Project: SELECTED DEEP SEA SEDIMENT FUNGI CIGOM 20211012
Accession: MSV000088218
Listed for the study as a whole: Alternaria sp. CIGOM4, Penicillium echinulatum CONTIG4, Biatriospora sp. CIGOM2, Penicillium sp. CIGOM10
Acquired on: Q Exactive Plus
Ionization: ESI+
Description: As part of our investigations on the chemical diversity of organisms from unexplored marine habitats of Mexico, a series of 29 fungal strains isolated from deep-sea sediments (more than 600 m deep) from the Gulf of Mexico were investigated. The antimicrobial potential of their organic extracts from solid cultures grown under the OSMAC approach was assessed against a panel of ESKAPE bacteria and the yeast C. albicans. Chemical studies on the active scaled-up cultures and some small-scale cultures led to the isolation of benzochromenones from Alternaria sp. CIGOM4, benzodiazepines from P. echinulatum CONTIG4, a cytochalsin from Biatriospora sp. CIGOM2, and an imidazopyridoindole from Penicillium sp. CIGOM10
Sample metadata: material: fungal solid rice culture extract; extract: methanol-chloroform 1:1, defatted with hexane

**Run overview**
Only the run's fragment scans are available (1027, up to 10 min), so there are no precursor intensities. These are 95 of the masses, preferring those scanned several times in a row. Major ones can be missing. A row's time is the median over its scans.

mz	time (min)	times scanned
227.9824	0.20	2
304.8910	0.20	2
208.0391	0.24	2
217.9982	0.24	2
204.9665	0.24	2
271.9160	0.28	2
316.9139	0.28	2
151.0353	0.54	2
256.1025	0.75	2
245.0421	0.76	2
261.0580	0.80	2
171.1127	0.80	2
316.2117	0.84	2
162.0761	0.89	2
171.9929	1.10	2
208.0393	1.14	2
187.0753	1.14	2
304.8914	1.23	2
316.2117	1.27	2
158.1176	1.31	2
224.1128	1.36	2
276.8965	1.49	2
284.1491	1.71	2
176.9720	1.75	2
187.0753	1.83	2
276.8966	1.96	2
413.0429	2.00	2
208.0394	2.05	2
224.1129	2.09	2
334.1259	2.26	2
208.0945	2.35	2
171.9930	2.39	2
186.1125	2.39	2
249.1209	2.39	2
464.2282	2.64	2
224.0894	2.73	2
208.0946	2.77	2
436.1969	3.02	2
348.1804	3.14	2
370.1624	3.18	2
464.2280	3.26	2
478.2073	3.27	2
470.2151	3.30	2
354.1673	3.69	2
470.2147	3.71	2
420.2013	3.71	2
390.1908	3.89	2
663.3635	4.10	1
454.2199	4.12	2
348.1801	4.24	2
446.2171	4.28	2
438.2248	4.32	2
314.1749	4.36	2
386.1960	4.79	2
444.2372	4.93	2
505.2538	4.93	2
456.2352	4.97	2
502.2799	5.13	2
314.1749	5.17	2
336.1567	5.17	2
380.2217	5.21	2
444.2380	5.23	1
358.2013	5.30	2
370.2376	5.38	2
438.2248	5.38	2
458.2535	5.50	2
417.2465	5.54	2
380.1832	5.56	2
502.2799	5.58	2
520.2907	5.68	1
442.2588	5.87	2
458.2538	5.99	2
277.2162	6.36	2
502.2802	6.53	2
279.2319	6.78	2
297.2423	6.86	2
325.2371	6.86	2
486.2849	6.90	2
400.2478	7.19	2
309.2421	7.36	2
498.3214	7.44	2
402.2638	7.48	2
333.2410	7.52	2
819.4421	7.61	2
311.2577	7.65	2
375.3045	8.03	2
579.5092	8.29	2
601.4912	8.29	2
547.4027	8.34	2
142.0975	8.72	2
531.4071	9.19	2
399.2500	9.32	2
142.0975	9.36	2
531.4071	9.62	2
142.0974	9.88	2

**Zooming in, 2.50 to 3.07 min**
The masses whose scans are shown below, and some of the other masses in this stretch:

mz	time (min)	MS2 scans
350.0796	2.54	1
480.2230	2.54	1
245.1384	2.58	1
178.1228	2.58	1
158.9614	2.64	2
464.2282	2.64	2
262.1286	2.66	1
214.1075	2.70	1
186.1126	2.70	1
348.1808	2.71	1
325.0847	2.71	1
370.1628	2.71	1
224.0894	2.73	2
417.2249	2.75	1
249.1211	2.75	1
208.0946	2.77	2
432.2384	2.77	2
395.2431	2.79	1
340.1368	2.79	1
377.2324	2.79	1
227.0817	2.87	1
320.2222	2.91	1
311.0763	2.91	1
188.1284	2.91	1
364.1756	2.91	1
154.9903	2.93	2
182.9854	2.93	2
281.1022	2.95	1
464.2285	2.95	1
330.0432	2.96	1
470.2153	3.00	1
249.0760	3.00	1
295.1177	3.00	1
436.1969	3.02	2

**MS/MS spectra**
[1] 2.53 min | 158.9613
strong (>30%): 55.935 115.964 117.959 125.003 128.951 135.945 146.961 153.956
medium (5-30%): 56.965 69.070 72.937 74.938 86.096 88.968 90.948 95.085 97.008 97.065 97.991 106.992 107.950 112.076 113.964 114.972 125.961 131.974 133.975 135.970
Likely salt cluster ion. Confidence 0.80.

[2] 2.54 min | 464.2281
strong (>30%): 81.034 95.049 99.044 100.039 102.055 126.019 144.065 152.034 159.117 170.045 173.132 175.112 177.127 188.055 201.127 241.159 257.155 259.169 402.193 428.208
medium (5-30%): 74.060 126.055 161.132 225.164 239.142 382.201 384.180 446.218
Best ion formula, uncertain: C24H34NO8+. Confidence 0.78.
Assigned peaks:
74.060 = C3H8NO+
81.034 = C5H5O+
95.049 = C6H7O+
99.044 = C5H7O2+
100.039 = C4H6NO2+
102.055 = C4H8NO2+
126.019 = C5H4NO3+
126.055 = C6H8NO2+
144.065 = C6H10NO3+
152.034 = C7H6NO3+
170.045 = C7H8NO4+
175.112 = C12H15O+
177.127 = C12H17O+
188.055 = C7H10NO5+
201.127 = C14H17O+
225.164 = C17H21+
239.142 = C17H19O+
241.159 = C17H21O+
257.155 = C17H21O2+
259.169 = C17H23O2+
382.201 = C23H28NO4+
384.180 = C22H26NO5+
428.208 = C24H30NO6+ (2 H2O lost)
446.218 = C24H32NO7+ (H2O lost)

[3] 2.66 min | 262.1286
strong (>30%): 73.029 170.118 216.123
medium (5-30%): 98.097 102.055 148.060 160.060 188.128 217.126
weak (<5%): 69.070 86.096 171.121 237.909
Likely formula C11H19NO6 ([M+H]+, ion C11H20NO6+). Confidence 0.98. Class: Carboxylic acids and derivatives.
Assigned peaks:
69.070 = C5H9+
73.029 = C3H5O2+
86.096 = C5H12N+
98.097 = C6H12N+
102.055 = C4H8NO2+
148.060 = C5H10NO4+
160.060 = C6H10NO4+
170.118 = C9H16NO2+ (C2H4O4 lost)
188.128 = C9H18NO3+ (C2H2O3 lost)
216.123 = C10H18NO4+ (CH2O2 lost)

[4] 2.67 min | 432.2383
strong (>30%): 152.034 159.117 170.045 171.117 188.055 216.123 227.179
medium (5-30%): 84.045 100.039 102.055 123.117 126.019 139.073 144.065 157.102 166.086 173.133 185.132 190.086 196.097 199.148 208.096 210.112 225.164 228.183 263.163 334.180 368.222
Likely formula C24H33NO6 ([M+H]+, ion C24H34NO6+). Confidence 0.93.
Assigned peaks:
84.045 = C4H6NO+
100.039 = C4H6NO2+
102.055 = C4H8NO2+
123.117 = C9H15+
126.019 = C5H4NO3+
144.065 = C6H10NO3+
152.034 = C7H6NO3+
157.102 = C12H13+
166.086 = C9H12NO2+
170.045 = C7H8NO4+
171.117 = C13H15+
185.132 = C14H17+
188.055 = C7H10NO5+
190.086 = C11H12NO2+
196.097 = C10H14NO3+
199.148 = C15H19+
208.096 = C11H14NO3+
210.112 = C11H16NO3+
216.123 = C10H18NO4+
225.164 = C17H21+
227.179 = C17H23+
334.180 = C22H24NO2+
368.222 = C23H30NO3+ (CH2O2 + H2O lost)

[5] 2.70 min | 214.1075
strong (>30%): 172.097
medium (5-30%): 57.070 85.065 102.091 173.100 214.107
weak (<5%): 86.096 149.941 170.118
Ion formula C10H16NO4+; adduct and structure open. Confidence 1.00.
Assigned peaks:
57.070 = C4H9+
85.065 = C5H9O+
86.096 = C5H12N+
102.091 = C5H12NO+
170.118 = C9H16NO2+ (CO2 lost)
172.097 = C8H14NO3+ (C2H2O lost)
214.107 = precursor

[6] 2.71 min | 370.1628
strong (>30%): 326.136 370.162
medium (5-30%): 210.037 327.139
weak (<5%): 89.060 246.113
Likely formula C19H25NO5 ([M+Na]+, ion C19H25NNaO5+). Confidence 0.86.
Assigned peaks:
210.037 = C7H9NNaO5+
246.113 = C14H16NO3+
326.136 = C17H21NNaO4+ (C2H4O lost)
370.162 = precursor
Structure candidates for C19H25NO5 [M+Na]+, most likely first:
CC(O)C1NC(=O)C(=C(O)C2(C)C(C)C=CC3CC(O)C=CC32)C1=O (in silico) (5%)
CC1C=CC2CCCCC2C1c1cc(ONCCO)c(C=O)c(=O)o1 (5%)
not listed (90%)

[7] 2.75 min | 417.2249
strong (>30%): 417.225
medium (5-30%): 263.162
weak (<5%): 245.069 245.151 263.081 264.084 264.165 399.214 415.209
Likely formula C22H34O6 ([M+Na]+, ion C22H34NaO6+). Confidence 0.86.
Assigned peaks:
245.151 = C14H22NaO2+
263.162 = C14H24NaO3+
399.214 = C22H32NaO5+ (H2O lost)
417.225 = precursor

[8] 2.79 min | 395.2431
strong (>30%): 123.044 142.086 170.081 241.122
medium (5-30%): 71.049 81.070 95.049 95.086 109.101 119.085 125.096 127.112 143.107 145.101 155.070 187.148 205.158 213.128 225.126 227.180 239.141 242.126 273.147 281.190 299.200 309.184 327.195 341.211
Comes out with scan 7, and the two masses fit one molecule, C22H34O6, as [M+Na]+ there and [M+H]+ here. The ion is then C22H35O6+.
Assigned peaks:
71.049 = C4H7O+
81.070 = C6H9+
95.049 = C6H7O+
95.086 = C7H11+
109.101 = C8H13+
119.085 = C9H11+
123.044 = C7H7O2+
125.096 = C8H13O+
127.112 = C8H15O+
143.107 = C8H15O2+
145.101 = C11H13+
155.070 = C8H11O3+
187.148 = C14H19+
205.158 = C14H21O+
213.128 = C15H17O+
227.180 = C17H23+
281.190 = C20H25O+
299.200 = C20H27O2+
309.184 = C21H25O2+
327.195 = C21H27O3+
341.211 = C22H29O3+ (3 H2O lost)

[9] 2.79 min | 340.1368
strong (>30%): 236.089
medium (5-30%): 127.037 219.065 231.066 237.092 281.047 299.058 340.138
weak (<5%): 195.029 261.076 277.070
Best ion formula, uncertain: C14H23NNaO7+. This ion alone may not settle the call. Confidence 0.82.
Assigned peaks:
127.037 = C4H8NaO3+
219.065 = C12H11O4+
231.066 = C13H11O4+
236.089 = C10H15NNaO4+
340.138 = precursor

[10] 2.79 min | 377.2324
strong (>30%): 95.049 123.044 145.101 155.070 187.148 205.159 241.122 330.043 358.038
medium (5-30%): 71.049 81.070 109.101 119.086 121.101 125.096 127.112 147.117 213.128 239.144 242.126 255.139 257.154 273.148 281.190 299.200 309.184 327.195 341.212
Likely formula C22H32O5 ([M+H]+, ion C22H33O5+). Confidence 0.73. Class: Prenol lipids.
Assigned peaks:
71.049 = C4H7O+
81.070 = C6H9+
95.049 = C6H7O+
109.101 = C8H13+
119.086 = C9H11+
121.101 = C9H13+
123.044 = C7H7O2+
125.096 = C8H13O+
127.112 = C8H15O+
145.101 = C11H13+
147.117 = C11H15+
155.070 = C8H11O3+
187.148 = C14H19+
205.159 = C14H21O+
213.128 = C15H17O+
257.154 = C17H21O2+
281.190 = C20H25O+
299.200 = C20H27O2+ (C2H6O3 lost)
309.184 = C21H25O2+
327.195 = C21H27O3+
341.212 = C22H29O3+ (2 H2O lost)

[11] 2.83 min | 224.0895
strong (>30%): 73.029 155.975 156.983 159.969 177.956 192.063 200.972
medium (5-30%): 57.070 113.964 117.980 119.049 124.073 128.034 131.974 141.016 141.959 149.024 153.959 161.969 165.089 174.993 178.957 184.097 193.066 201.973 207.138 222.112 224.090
Ion formula C9H15NNaO4+; adduct and structure open. This ion alone may not settle the call. Some main peaks are unassigned, so the spectrum may be mixed.

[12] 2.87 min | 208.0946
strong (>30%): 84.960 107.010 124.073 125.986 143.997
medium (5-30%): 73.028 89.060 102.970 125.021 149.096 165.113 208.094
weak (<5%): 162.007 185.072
Best ion formula, uncertain: C9H15NNaO3+. The call may need more than this one scan. Some main peaks are unassigned, so the spectrum may be mixed.

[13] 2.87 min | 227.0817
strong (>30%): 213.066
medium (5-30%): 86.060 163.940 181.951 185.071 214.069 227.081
Best ion formula, uncertain: C13H11N2O2+. The call may need more than this one scan. Confidence 0.73.
Assigned peaks:
185.071 = C11H9N2O+ (C2H2O lost)
213.066 = C12H9N2O2+ (CH2 lost)
227.081 = precursor
Structure candidates for C13H10N2O2 [M+H]+, most likely first:
methyl 9H-pyrido[3,4-b]indole-3-carboxylate, COC(=O)c1cc2c(cn1)[nH]c1ccccc12 (27%)
COC(=O)c1nccc2c1[nH]c1ccccc12 (14%)
not listed (59%)

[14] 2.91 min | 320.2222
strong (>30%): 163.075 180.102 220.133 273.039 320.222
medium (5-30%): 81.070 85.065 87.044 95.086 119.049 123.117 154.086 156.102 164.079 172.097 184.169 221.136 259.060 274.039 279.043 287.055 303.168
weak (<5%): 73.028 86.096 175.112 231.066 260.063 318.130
Best ion formula, uncertain: C19H30NO3+. Confidence 0.76.
Assigned peaks:
73.028 = C3H5O2+
81.070 = C6H9+
85.065 = C5H9O+
86.096 = C5H12N+
87.044 = C4H7O2+
95.086 = C7H11+
119.049 = C8H7O+
123.117 = C9H15+
154.086 = C8H12NO2+
156.102 = C8H14NO2+
163.075 = C10H11O2+
172.097 = C8H14NO3+
175.112 = C12H15O+
180.102 = C10H14NO2+
184.169 = C11H22NO+
220.133 = C13H18NO2+
320.222 = precursor

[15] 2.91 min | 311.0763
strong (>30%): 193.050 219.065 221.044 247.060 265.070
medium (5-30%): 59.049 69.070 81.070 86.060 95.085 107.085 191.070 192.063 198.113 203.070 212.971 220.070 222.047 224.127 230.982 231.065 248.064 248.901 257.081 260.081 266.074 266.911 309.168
Ion formula C14H15O8+; adduct and structure open. Confidence 0.97.
Assigned peaks:
59.049 = C3H7O+
69.070 = C5H9+
81.070 = C6H9+
95.085 = C7H11+
107.085 = C8H11+
191.070 = C11H11O3+
193.050 = C10H9O4+
203.070 = C12H11O3+
219.065 = C12H11O4+ (C2H4O4 lost)
221.044 = C11H9O5+ (C3H6O3 lost)
231.065 = C13H11O4+ (CH4O4 lost)
247.060 = C13H11O5+ (CH2O2 + H2O lost)
265.070 = C13H13O6+ (CH2O2 lost)

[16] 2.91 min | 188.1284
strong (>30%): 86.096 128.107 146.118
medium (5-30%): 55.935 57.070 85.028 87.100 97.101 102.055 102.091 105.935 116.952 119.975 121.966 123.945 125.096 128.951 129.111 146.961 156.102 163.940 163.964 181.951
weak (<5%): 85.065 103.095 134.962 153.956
Likely formula C9H17NO3 ([M+H]+, ion C9H18NO3+). Confidence 0.85. Class: Carboxylic acids and derivatives.
Assigned peaks:
57.070 = C4H9+
85.028 = C4H5O2+
85.065 = C5H9O+
86.096 = C5H12N+
97.101 = C7H13+ (C2H5NO3 lost)
102.055 = C4H8NO2+ (C5H10O lost)
102.091 = C5H12NO+ (C4H6O2 lost)
125.096 = C8H13O+ (CH5NO2 lost)
128.107 = C7H14NO+ (C2H4O2 lost)
146.118 = C7H16NO2+ (C2H2O lost)
156.102 = C8H14NO2+ (CH4O lost)
Structure candidates for C9H17NO3 [M+H]+, most likely first:
methyl (2S)-2-acetamido-4-methylpentanoate, COC(=O)C(CC(C)C)NC(C)=O (19%)
methyl (2S,3S)-2-acetamido-3-methylpentanoate, CCC(C)C(NC(C)=O)C(=O)OC (11%)
not listed (70%)

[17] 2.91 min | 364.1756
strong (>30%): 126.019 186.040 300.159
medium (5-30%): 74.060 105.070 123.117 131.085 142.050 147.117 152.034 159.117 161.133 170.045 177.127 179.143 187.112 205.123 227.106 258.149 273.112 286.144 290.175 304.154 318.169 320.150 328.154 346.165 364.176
Likely formula C19H25NO6 ([M+H]+, ion C19H26NO6+). Confidence 0.80.
Assigned peaks:
74.060 = C3H8NO+
105.070 = C8H9+
123.117 = C9H15+
126.019 = C5H4NO3+
131.085 = C10H11+
142.050 = C6H8NO3+
147.117 = C11H15+
152.034 = C7H6NO3+
170.045 = C7H8NO4+
177.127 = C12H17O+
179.143 = C12H19O+
186.040 = C7H8NO5+
187.112 = C13H15O+
205.123 = C13H17O2+
227.106 = C15H15O2+
258.149 = C16H20NO2+
273.112 = C16H17O4+ (C3H9NO2 lost)
286.144 = C17H20NO3+ (C2H6O3 lost)
290.175 = C17H24NO3+ (C2H2O3 lost)
300.159 = C18H22NO3+ (CH2O2 + H2O lost)
304.154 = C17H22NO4+ (C2H4O2 lost)
318.169 = C18H24NO4+ (CH2O2 lost)
320.150 = C17H22NO5+ (C2H4O lost)
328.154 = C19H22NO4+ (2 H2O lost)
346.165 = C19H24NO5+ (H2O lost)
364.176 = precursor

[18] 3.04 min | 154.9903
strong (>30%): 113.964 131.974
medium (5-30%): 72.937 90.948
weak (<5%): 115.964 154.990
Likely inorganic or metal-containing ion. Confidence 0.80.

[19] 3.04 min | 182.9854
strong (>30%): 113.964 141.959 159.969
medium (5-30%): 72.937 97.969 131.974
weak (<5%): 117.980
Likely inorganic or metal-containing ion. Confidence 0.80.

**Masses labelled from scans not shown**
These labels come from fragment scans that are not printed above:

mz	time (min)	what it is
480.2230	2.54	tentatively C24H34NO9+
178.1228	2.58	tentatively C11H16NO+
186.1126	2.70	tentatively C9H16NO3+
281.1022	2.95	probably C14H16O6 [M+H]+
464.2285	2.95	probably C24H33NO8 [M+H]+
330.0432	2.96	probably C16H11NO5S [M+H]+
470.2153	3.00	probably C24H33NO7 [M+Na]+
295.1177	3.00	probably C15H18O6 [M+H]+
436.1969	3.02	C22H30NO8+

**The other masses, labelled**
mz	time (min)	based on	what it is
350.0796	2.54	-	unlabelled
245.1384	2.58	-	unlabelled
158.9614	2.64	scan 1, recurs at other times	probably a salt cluster ion (perhaps background, or a peak's tail)
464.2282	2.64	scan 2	tentatively C24H34NO8+
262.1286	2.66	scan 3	probably C11H19NO6 [M+H]+
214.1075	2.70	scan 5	C10H16NO4+
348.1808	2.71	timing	probably [M+H]+ of the molecule that gives 370.1628 (C19H25NO5)
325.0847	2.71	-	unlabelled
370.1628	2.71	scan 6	probably C19H25NO5 [M+Na]+
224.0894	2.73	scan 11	probably C9H15NNaO4+ (the spectrum may be mixed)
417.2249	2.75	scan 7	probably C22H34O6 [M+Na]+
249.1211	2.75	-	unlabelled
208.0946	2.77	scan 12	tentatively C9H15NNaO3+ (the spectrum may be mixed)
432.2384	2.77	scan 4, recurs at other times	probably C24H33NO6 [M+H]+ (perhaps background, or a peak's tail)
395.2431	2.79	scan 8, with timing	probably [M+H]+ of the molecule that gives 417.2249 (C22H34O6)
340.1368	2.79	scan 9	tentatively C14H23NNaO7+
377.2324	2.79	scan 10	probably C22H32O5 [M+H]+
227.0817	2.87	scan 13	tentatively C13H11N2O2+
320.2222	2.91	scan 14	tentatively C19H30NO3+
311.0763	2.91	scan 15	C14H15O8+
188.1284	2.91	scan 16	probably C9H17NO3 [M+H]+
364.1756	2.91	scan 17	probably C19H25NO6 [M+H]+
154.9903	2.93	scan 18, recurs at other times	probably an inorganic or metal-containing ion (perhaps background, or a peak's tail)
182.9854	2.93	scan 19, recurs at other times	probably an inorganic or metal-containing ion (perhaps background, or a peak's tail)
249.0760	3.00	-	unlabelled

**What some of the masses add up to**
- At 2.71 min, 2 masses probably come from one molecule, C19H25NO5: 370.1628 [M+Na]+ and 348.1808 [M+H]+.
- At 2.75 min, 2 masses probably come from one molecule, C22H34O6: 417.2249 [M+Na]+ and 395.2431 [M+H]+.